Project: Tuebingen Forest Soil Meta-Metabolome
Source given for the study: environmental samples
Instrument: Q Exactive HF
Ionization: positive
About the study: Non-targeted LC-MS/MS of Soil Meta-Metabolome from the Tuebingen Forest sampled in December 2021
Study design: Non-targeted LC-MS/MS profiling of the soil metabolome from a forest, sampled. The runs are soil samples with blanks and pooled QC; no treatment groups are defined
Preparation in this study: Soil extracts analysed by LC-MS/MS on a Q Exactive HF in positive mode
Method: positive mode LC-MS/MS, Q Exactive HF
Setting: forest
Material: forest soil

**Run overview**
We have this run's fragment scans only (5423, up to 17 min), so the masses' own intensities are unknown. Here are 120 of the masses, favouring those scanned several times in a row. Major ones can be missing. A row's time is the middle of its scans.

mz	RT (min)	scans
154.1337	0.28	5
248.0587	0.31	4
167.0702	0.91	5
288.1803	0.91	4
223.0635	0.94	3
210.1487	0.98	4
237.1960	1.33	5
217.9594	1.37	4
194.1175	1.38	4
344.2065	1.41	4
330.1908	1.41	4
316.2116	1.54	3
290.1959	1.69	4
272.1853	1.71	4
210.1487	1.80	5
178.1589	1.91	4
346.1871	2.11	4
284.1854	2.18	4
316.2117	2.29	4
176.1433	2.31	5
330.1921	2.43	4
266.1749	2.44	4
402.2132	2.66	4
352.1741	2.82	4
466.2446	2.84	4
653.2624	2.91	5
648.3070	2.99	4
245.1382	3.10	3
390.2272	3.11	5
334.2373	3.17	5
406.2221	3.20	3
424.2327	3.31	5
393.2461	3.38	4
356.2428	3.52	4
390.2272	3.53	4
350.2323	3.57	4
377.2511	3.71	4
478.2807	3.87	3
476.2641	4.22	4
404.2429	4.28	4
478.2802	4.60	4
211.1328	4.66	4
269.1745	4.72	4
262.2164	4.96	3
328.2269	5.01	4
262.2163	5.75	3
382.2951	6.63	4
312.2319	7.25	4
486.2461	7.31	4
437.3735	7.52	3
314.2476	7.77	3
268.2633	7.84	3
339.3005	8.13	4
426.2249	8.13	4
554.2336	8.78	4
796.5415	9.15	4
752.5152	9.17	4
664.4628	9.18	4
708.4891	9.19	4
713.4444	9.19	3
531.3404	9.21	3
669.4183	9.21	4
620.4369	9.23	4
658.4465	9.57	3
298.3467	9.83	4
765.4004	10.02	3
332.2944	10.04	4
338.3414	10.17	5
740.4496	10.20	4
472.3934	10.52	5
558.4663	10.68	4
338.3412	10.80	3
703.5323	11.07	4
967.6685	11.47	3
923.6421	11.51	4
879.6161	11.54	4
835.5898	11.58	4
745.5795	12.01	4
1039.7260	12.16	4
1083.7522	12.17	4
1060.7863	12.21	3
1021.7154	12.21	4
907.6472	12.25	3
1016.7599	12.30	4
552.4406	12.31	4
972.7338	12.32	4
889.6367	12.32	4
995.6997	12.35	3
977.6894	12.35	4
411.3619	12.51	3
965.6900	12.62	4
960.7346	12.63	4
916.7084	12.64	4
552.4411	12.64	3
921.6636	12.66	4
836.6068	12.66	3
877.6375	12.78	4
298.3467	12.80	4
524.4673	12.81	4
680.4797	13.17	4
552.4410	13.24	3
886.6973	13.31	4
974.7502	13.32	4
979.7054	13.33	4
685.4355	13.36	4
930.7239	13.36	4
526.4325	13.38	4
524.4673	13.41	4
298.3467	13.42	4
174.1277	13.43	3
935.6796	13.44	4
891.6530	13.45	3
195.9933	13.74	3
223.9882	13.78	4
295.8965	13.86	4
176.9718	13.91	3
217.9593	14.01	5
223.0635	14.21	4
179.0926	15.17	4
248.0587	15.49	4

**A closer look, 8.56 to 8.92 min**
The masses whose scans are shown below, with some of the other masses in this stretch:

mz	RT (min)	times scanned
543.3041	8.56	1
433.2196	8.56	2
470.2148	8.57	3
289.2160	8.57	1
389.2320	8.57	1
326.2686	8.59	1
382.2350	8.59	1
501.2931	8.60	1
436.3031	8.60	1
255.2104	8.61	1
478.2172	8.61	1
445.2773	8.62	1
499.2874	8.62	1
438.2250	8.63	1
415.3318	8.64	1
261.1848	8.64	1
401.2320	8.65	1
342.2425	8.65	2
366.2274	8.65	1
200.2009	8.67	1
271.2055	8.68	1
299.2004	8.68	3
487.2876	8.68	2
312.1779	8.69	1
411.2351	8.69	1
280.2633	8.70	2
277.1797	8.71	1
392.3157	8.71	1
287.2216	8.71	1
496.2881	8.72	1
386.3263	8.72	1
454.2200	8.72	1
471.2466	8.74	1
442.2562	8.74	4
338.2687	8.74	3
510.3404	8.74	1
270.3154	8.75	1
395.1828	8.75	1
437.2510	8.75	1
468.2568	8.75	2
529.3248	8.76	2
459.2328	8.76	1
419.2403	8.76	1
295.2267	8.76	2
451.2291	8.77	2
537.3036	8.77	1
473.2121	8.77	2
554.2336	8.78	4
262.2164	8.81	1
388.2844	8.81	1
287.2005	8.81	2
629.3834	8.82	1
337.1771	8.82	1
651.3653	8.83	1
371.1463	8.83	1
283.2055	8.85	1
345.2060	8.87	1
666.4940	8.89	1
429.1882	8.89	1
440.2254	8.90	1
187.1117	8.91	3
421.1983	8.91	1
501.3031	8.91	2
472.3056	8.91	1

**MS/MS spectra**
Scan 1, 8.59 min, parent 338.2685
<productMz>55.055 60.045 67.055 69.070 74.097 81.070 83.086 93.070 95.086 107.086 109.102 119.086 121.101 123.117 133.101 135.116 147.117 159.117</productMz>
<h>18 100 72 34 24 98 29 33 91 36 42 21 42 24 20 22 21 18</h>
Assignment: Composition C20H36NO3+; not identified further.
Peak formulas, by exact mass: 55.055 C4H7+ | 60.045 C2H6NO+ | 67.055 C5H7+ | 69.070 C5H9+ | 74.097 C4H12N+ | 81.070 C6H9+ | 83.086 C6H11+ | 93.070 C7H9+ | 95.086 C7H11+ | 107.086 C8H11+ | 109.102 C8H13+ | 119.086 C9H11+

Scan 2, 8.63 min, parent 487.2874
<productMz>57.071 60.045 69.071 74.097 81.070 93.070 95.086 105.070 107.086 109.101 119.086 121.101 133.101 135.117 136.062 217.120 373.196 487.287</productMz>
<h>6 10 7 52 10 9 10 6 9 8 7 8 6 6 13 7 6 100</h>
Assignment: Small ions: 119.086 C9H11+, 109.101 C8H13+, 107.086 C8H11+, 105.070 C8H9+, 95.086 C7H11+, 93.070 C7H9+, 81.070 C6H9+, 74.097 C4H12N+.

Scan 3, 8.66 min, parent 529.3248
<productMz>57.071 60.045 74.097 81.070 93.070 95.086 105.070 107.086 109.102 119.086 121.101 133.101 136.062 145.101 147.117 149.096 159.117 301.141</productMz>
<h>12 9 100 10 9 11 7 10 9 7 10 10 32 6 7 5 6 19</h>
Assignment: Small ions: 149.096 C10H13O+, 119.086 C9H11+, 109.102 C8H13+, 107.086 C8H11+, 105.070 C8H9+, 95.086 C7H11+, 93.070 C7H9+.

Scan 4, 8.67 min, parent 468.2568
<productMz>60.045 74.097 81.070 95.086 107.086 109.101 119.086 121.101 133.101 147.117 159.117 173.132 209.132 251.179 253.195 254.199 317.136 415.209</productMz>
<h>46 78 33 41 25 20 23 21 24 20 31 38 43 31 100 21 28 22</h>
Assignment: Tentative composition C22H39NNaO8+. This ion alone may not settle the call.
Peak formulas, by exact mass: 60.045 C2H6NO+ | 74.097 C4H12N+ | 81.070 C6H9+ | 95.086 C7H11+ | 107.086 C8H11+ | 109.101 C8H13+ | 119.086 C9H11+ | 209.132 C16H17+ | 251.179 C19H23+ | 253.195 C19H25+

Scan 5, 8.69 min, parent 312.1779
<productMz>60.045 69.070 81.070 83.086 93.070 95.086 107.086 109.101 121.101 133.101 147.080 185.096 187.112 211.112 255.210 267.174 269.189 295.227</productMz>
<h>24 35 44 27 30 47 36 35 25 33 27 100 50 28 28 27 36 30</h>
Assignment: Tentative composition C12H22N7O3+. This spectrum alone may not be enough to confirm it.
Peak formulas, by exact mass: 60.045 C2H6NO+ | 69.070 C5H9+ | 81.070 C6H9+ | 83.086 C6H11+ | 93.070 C7H9+ | 95.086 C7H11+
Possible structures for C12H21N7O3 [M+H]+ (probability): arginylhistidine, N=C(N)NCCCC(N)C(=O)NC(Cc1cnc[nH]1)C(=O)O: 17% | histidylarginine, NC(N)=NCCCC(NC(=O)C(N)Cc1cnc[nH]1)C(=O)O: 3% | not listed: 80%

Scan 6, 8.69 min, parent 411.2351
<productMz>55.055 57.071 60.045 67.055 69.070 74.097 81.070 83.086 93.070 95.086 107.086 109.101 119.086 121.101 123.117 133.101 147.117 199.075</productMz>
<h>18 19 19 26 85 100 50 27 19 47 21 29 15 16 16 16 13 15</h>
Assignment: Small ions: 119.086 C9H11+, 109.101 C8H13+, 107.086 C8H11+, 95.086 C7H11+, 93.070 C7H9+, 83.086 C6H11+, 81.070 C6H9+, 74.097 C4H12N+.

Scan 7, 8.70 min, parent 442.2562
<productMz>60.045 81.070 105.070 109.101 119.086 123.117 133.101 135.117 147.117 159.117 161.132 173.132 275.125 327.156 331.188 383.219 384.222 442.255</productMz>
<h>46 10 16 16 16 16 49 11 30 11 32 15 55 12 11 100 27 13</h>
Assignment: Small ions: 161.132 C12H17+, 119.086 C9H11+, 109.101 C8H13+, 105.070 C8H9+, 81.070 C6H9+. Tentative formulas, best first: C19H41NO8P+ 0.42.

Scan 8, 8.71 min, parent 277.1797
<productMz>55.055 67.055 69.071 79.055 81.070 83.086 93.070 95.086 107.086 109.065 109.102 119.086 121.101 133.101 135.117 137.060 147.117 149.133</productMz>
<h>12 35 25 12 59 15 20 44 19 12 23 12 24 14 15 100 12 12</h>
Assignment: Composition C17H25O3+; not identified further.
Peak formulas, by exact mass: 55.055 C4H7+ | 67.055 C5H7+ | 69.071 C5H9+ | 79.055 C6H7+ | 81.070 C6H9+ | 83.086 C6H11+ | 93.070 C7H9+ | 95.086 C7H11+ | 107.086 C8H11+ | 109.065 C7H9O+ | 109.102 C8H13+ | 119.086 C9H11+ | 137.060 C8H9O2+ | 149.133 C11H17+

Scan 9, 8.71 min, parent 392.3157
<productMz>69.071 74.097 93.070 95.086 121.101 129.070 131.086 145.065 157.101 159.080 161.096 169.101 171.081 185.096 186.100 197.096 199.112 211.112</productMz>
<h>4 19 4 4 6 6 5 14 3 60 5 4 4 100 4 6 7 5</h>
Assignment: Tentative composition C24H42NO3+.
Peak formulas, by exact mass: 74.097 C4H12N+ | 129.070 C10H9+ | 145.065 C10H9O+ | 159.080 C11H11O+ | 161.096 C11H13O+ | 171.081 C12H11O+ | 185.096 C13H13O+ | 197.096 C14H13O+ | 199.112 C14H15O+ | 211.112 C15H15O+

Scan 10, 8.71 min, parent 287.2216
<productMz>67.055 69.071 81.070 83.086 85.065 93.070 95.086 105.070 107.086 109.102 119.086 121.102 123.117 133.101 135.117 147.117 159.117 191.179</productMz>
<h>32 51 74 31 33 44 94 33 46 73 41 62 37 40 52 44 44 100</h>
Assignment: Likely formula C16H30O4 ([M+H]+, ion C16H31O4+).
Peak formulas, by exact mass: 67.055 C5H7+ | 69.071 C5H9+ | 81.070 C6H9+ | 83.086 C6H11+ | 85.065 C5H9O+ | 93.070 C7H9+ | 95.086 C7H11+ | 105.070 C8H9+ | 107.086 C8H11+ | 109.102 C8H13+ | 119.086 C9H11+ | 191.179 C14H23+

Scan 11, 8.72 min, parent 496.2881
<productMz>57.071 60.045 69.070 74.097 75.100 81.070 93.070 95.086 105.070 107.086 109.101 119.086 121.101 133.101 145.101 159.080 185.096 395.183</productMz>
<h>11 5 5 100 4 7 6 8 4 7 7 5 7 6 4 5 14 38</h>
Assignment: Small ions: 159.080 C11H11O+, 109.101 C8H13+, 107.086 C8H11+, 95.086 C7H11+, 93.070 C7H9+, 81.070 C6H9+.

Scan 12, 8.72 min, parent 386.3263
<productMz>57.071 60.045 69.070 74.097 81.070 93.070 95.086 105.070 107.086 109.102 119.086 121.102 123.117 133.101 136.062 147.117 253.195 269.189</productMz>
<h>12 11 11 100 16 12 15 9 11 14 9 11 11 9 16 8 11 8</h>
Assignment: Tentative composition C22H44NO4+.
Peak formulas, by exact mass: 57.071 C4H9+ | 69.070 C5H9+ | 81.070 C6H9+ | 93.070 C7H9+ | 95.086 C7H11+ | 105.070 C8H9+ | 107.086 C8H11+ | 109.102 C8H13+ | 119.086 C9H11+

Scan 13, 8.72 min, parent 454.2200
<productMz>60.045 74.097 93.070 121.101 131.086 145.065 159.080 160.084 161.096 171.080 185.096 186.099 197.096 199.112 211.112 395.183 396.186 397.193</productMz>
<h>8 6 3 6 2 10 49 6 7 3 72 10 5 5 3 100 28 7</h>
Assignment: Small ions: 159.080 C11H11O+. Tentative formulas, best first: C19H37NO9P+ 0.17.

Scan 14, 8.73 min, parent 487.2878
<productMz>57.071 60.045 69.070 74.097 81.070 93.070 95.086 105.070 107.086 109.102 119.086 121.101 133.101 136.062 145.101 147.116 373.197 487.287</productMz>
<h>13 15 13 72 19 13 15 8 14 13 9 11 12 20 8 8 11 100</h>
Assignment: Small ions: 119.086 C9H11+, 109.102 C8H13+, 107.086 C8H11+, 105.070 C8H9+, 95.086 C7H11+, 93.070 C7H9+, 81.070 C6H9+.

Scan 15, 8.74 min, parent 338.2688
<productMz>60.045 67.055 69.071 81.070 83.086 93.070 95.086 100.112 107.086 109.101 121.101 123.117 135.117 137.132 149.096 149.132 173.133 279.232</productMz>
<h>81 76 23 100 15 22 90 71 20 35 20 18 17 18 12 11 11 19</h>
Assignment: Composition C20H36NO3+; not identified further.
Peak formulas, by exact mass: 60.045 C2H6NO+ | 67.055 C5H7+ | 69.071 C5H9+ | 81.070 C6H9+ | 83.086 C6H11+ | 93.070 C7H9+ | 95.086 C7H11+ | 100.112 C6H14N+ | 107.086 C8H11+ | 109.101 C8H13+ | 137.132 C10H17+ | 149.096 C10H13O+ | 149.132 C11H17+ | 279.232 C18H31O2+ loss of C2H5NO

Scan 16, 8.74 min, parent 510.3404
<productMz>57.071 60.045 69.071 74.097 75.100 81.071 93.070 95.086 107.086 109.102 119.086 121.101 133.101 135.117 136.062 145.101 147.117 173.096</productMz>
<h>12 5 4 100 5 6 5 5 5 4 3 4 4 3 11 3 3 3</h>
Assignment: Small ions: 95.086 C7H11+, 93.070 C7H9+.

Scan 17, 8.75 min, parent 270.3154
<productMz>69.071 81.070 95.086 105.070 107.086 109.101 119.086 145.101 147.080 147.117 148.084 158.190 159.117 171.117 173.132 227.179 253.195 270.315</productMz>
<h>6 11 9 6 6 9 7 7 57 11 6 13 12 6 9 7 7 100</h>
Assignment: Composition C18H40N+; not identified further. This scan alone may not settle the call.

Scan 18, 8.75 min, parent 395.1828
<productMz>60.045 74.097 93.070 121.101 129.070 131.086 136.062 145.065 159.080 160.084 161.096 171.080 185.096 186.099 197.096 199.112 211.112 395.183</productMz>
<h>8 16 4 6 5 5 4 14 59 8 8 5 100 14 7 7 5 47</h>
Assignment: Likely formula C22H28O5 ([M+Na]+, ion C22H28NaO5+).
Peak formulas, by exact mass: 93.070 C7H9+ | 129.070 C10H9+ | 145.065 C10H9O+ | 159.080 C11H11O+ | 161.096 C11H13O+ | 171.080 C12H11O+ | 185.096 C13H13O+ | 197.096 C14H13O+ | 199.112 C14H15O+ | 211.112 C15H15O+ | 395.183 C22H28NaO5+ precursor

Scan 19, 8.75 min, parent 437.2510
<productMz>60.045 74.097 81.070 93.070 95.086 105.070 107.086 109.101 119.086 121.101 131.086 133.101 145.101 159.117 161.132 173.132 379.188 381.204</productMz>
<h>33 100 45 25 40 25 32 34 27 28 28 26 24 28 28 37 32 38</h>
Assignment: Small ions: 161.132 C12H17+, 119.086 C9H11+, 109.101 C8H13+, 107.086 C8H11+, 105.070 C8H9+, 95.086 C7H11+, 93.070 C7H9+, 81.070 C6H9+.

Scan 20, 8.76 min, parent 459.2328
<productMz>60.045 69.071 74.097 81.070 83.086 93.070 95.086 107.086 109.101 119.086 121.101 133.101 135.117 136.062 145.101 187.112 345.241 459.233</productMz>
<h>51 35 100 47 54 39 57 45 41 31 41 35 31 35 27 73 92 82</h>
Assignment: Small ions: 119.086 C9H11+, 109.101 C8H13+, 107.086 C8H11+, 95.086 C7H11+, 93.070 C7H9+, 83.086 C6H11+, 81.070 C6H9+.

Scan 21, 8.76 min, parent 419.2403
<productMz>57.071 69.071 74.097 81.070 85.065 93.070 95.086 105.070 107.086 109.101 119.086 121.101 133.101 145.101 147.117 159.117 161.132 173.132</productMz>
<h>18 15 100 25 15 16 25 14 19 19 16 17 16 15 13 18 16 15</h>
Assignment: Tentative composition C22H36NaO6+. This ion alone may not settle the call.
Peak formulas, by exact mass: 57.071 C4H9+ | 69.071 C5H9+ | 81.070 C6H9+ | 85.065 C5H9O+ | 93.070 C7H9+ | 95.086 C7H11+ | 105.070 C8H9+ | 107.086 C8H11+ | 109.101 C8H13+ | 119.086 C9H11+ | 161.132 C12H17+

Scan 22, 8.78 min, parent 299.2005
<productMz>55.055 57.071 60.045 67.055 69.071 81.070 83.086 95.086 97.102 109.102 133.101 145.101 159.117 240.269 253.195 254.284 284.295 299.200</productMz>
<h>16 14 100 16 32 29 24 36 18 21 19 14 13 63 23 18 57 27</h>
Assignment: Composition C20H27O2+; not identified further. This scan alone may not settle the call.
Peak formulas, by exact mass: 55.055 C4H7+ | 57.071 C4H9+ | 67.055 C5H7+ | 69.071 C5H9+ | 81.070 C6H9+ | 83.086 C6H11+ | 95.086 C7H11+ | 97.102 C7H13+ | 109.102 C8H13+ | 253.195 C19H25+ loss of CH2O2 | 299.200 C20H27O2+ precursor
Possible structures for C20H28O3 [M+H-H2O]+ (probability): CC(C)(O)c1ccc2c(c1)CCC1C(C)(C(=O)O)CCCC21C: 12% | CC(C)c1ccc2c(c1)C(O)CC1C(C)(C(=O)O)CCCC21C: 5% | not listed: 83%

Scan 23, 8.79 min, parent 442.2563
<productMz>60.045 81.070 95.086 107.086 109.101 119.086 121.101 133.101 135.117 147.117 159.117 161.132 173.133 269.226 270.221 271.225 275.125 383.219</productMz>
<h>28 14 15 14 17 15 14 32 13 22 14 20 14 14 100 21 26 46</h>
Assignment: Small ions: 161.132 C12H17+, 119.086 C9H11+, 109.101 C8H13+, 107.086 C8H11+, 95.086 C7H11+, 81.070 C6H9+.

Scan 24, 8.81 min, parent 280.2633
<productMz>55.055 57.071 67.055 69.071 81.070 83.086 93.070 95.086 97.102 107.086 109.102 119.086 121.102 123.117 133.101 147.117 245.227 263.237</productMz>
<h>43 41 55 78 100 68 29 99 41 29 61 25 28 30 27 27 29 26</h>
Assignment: A weak lead: FA 18:2 amide, C18H33NO, [M+H]+.
Peak formulas, by exact mass: 55.055 C4H7+ | 57.071 C4H9+ | 67.055 C5H7+ | 69.071 C5H9+ | 81.070 C6H9+ | 83.086 C6H11+ | 93.070 C7H9+ | 95.086 C7H11+ | 97.102 C7H13+ | 107.086 C8H11+ | 109.102 C8H13+ | 119.086 C9H11+ | 245.227 C18H29+ loss of H2O + NH3 | 263.237 C18H31O+ loss of NH3

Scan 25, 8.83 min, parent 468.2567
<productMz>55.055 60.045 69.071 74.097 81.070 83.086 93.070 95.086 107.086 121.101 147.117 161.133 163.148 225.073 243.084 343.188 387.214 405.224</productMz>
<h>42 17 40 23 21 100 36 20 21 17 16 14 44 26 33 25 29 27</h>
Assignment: Tentative composition C22H39NNaO8+. This ion alone may not settle the call.
Peak formulas, by exact mass: 55.055 C4H7+ | 60.045 C2H6NO+ | 69.071 C5H9+ | 74.097 C4H12N+ | 81.070 C6H9+ | 83.086 C6H11+ | 93.070 C7H9+ | 95.086 C7H11+ | 107.086 C8H11+ | 161.133 C12H17+ | 163.148 C12H19+ | 225.073 C9H14NaO5+ | 243.084 C9H16NaO6+ | 405.224 C21H34NaO6+ loss of CH5NO2

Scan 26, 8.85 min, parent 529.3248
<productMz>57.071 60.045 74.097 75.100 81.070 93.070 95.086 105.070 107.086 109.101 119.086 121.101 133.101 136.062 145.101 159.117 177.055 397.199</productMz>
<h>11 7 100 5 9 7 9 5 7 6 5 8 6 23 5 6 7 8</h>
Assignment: Small ions: 109.101 C8H13+, 107.086 C8H11+, 95.086 C7H11+, 93.070 C7H9+.

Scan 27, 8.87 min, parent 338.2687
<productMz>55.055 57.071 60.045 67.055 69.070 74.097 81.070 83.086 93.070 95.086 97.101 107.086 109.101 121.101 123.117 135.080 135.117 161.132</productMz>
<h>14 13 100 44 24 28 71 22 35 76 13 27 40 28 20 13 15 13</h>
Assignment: Composition C20H36NO3+; not identified further.
Peak formulas, by exact mass: 55.055 C4H7+ | 57.071 C4H9+ | 60.045 C2H6NO+ | 67.055 C5H7+ | 69.070 C5H9+ | 74.097 C4H12N+ | 81.070 C6H9+ | 83.086 C6H11+ | 93.070 C7H9+ | 95.086 C7H11+ | 97.101 C7H13+ | 107.086 C8H11+ | 109.101 C8H13+ | 135.080 C9H11O+ | 161.132 C12H17+

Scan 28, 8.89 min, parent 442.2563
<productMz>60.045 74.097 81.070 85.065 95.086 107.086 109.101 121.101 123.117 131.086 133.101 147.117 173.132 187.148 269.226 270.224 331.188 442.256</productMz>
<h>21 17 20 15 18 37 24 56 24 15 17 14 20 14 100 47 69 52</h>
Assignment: Tentative composition C24H37NNaO5+. This ion alone may not settle the call.
Peak formulas, by exact mass: 60.045 C2H6NO+ | 74.097 C4H12N+ | 81.070 C6H9+ | 85.065 C5H9O+ | 95.086 C7H11+ | 107.086 C8H11+ | 109.101 C8H13+ | 187.148 C14H19+ | 269.226 C20H29+ | 331.188 C18H28NaO4+ | 442.256 C24H37NNaO5+ precursor

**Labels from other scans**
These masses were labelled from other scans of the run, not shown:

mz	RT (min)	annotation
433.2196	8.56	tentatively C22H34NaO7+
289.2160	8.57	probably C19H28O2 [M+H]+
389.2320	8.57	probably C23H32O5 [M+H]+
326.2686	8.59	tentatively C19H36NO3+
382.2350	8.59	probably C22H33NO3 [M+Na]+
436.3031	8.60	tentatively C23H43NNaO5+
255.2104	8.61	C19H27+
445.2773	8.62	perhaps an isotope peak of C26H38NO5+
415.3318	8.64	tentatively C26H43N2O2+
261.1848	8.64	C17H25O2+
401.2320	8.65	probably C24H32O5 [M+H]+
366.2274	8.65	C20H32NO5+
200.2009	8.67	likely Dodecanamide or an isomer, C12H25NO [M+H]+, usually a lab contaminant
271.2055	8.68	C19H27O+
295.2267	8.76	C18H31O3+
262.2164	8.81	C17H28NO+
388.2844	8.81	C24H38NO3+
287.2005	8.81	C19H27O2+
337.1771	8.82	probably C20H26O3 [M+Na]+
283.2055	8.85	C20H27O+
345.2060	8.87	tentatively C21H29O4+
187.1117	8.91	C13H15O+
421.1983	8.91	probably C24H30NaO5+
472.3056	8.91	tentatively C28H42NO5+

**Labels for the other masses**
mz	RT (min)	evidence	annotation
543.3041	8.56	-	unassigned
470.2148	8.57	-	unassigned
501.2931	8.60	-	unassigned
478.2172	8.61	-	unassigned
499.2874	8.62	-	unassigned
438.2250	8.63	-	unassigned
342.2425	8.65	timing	probably [M+H-H2O]+ of the molecule that gives 382.2350 (C22H33NO3)
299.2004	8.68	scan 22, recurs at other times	probably C20H27O2+ (perhaps background, or a peak's tail)
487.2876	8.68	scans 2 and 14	unassigned
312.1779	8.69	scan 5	tentatively C12H22N7O3+
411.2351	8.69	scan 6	unassigned
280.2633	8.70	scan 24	tentatively FA 18:2 amide, C18H33NO [M+H]+
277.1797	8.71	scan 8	C17H25O3+
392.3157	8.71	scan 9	tentatively C24H42NO3+
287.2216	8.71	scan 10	probably C16H30O4 [M+H]+
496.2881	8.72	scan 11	unassigned
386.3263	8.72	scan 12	tentatively C22H44NO4+
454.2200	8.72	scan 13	unassigned
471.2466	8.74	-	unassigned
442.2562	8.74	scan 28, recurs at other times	tentatively C24H37NNaO5+ (perhaps background, or a peak's tail)
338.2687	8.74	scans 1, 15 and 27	C20H36NO3+
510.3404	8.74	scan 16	unassigned
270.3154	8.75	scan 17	probably C18H40N+
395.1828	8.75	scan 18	probably C22H28O5 [M+Na]+
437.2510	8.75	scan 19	unassigned
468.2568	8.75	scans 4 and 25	tentatively C22H39NNaO8+
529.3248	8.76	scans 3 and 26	unassigned
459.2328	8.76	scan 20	unassigned
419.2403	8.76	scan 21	tentatively C22H36NaO6+
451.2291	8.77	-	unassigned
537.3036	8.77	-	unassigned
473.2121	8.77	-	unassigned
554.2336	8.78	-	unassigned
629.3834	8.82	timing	probably [2M+H]+ of the molecule that gives 337.1771 (C20H26O3)
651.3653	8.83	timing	probably [2M+Na]+ of the molecule that gives 337.1771 (C20H26O3)
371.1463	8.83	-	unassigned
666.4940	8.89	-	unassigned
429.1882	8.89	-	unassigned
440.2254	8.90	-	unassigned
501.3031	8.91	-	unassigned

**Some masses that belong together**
- At 8.59 min, 2 masses probably come from one molecule, C22H33NO3: 382.2350 [M+Na]+ and 342.2425 [M+H-H2O]+.
- At 8.82 min, 3 masses probably come from one molecule, C20H26O3: 337.1771 [M+Na]+, 629.3834 [2M+H]+ and 651.3653 [2M+Na]+.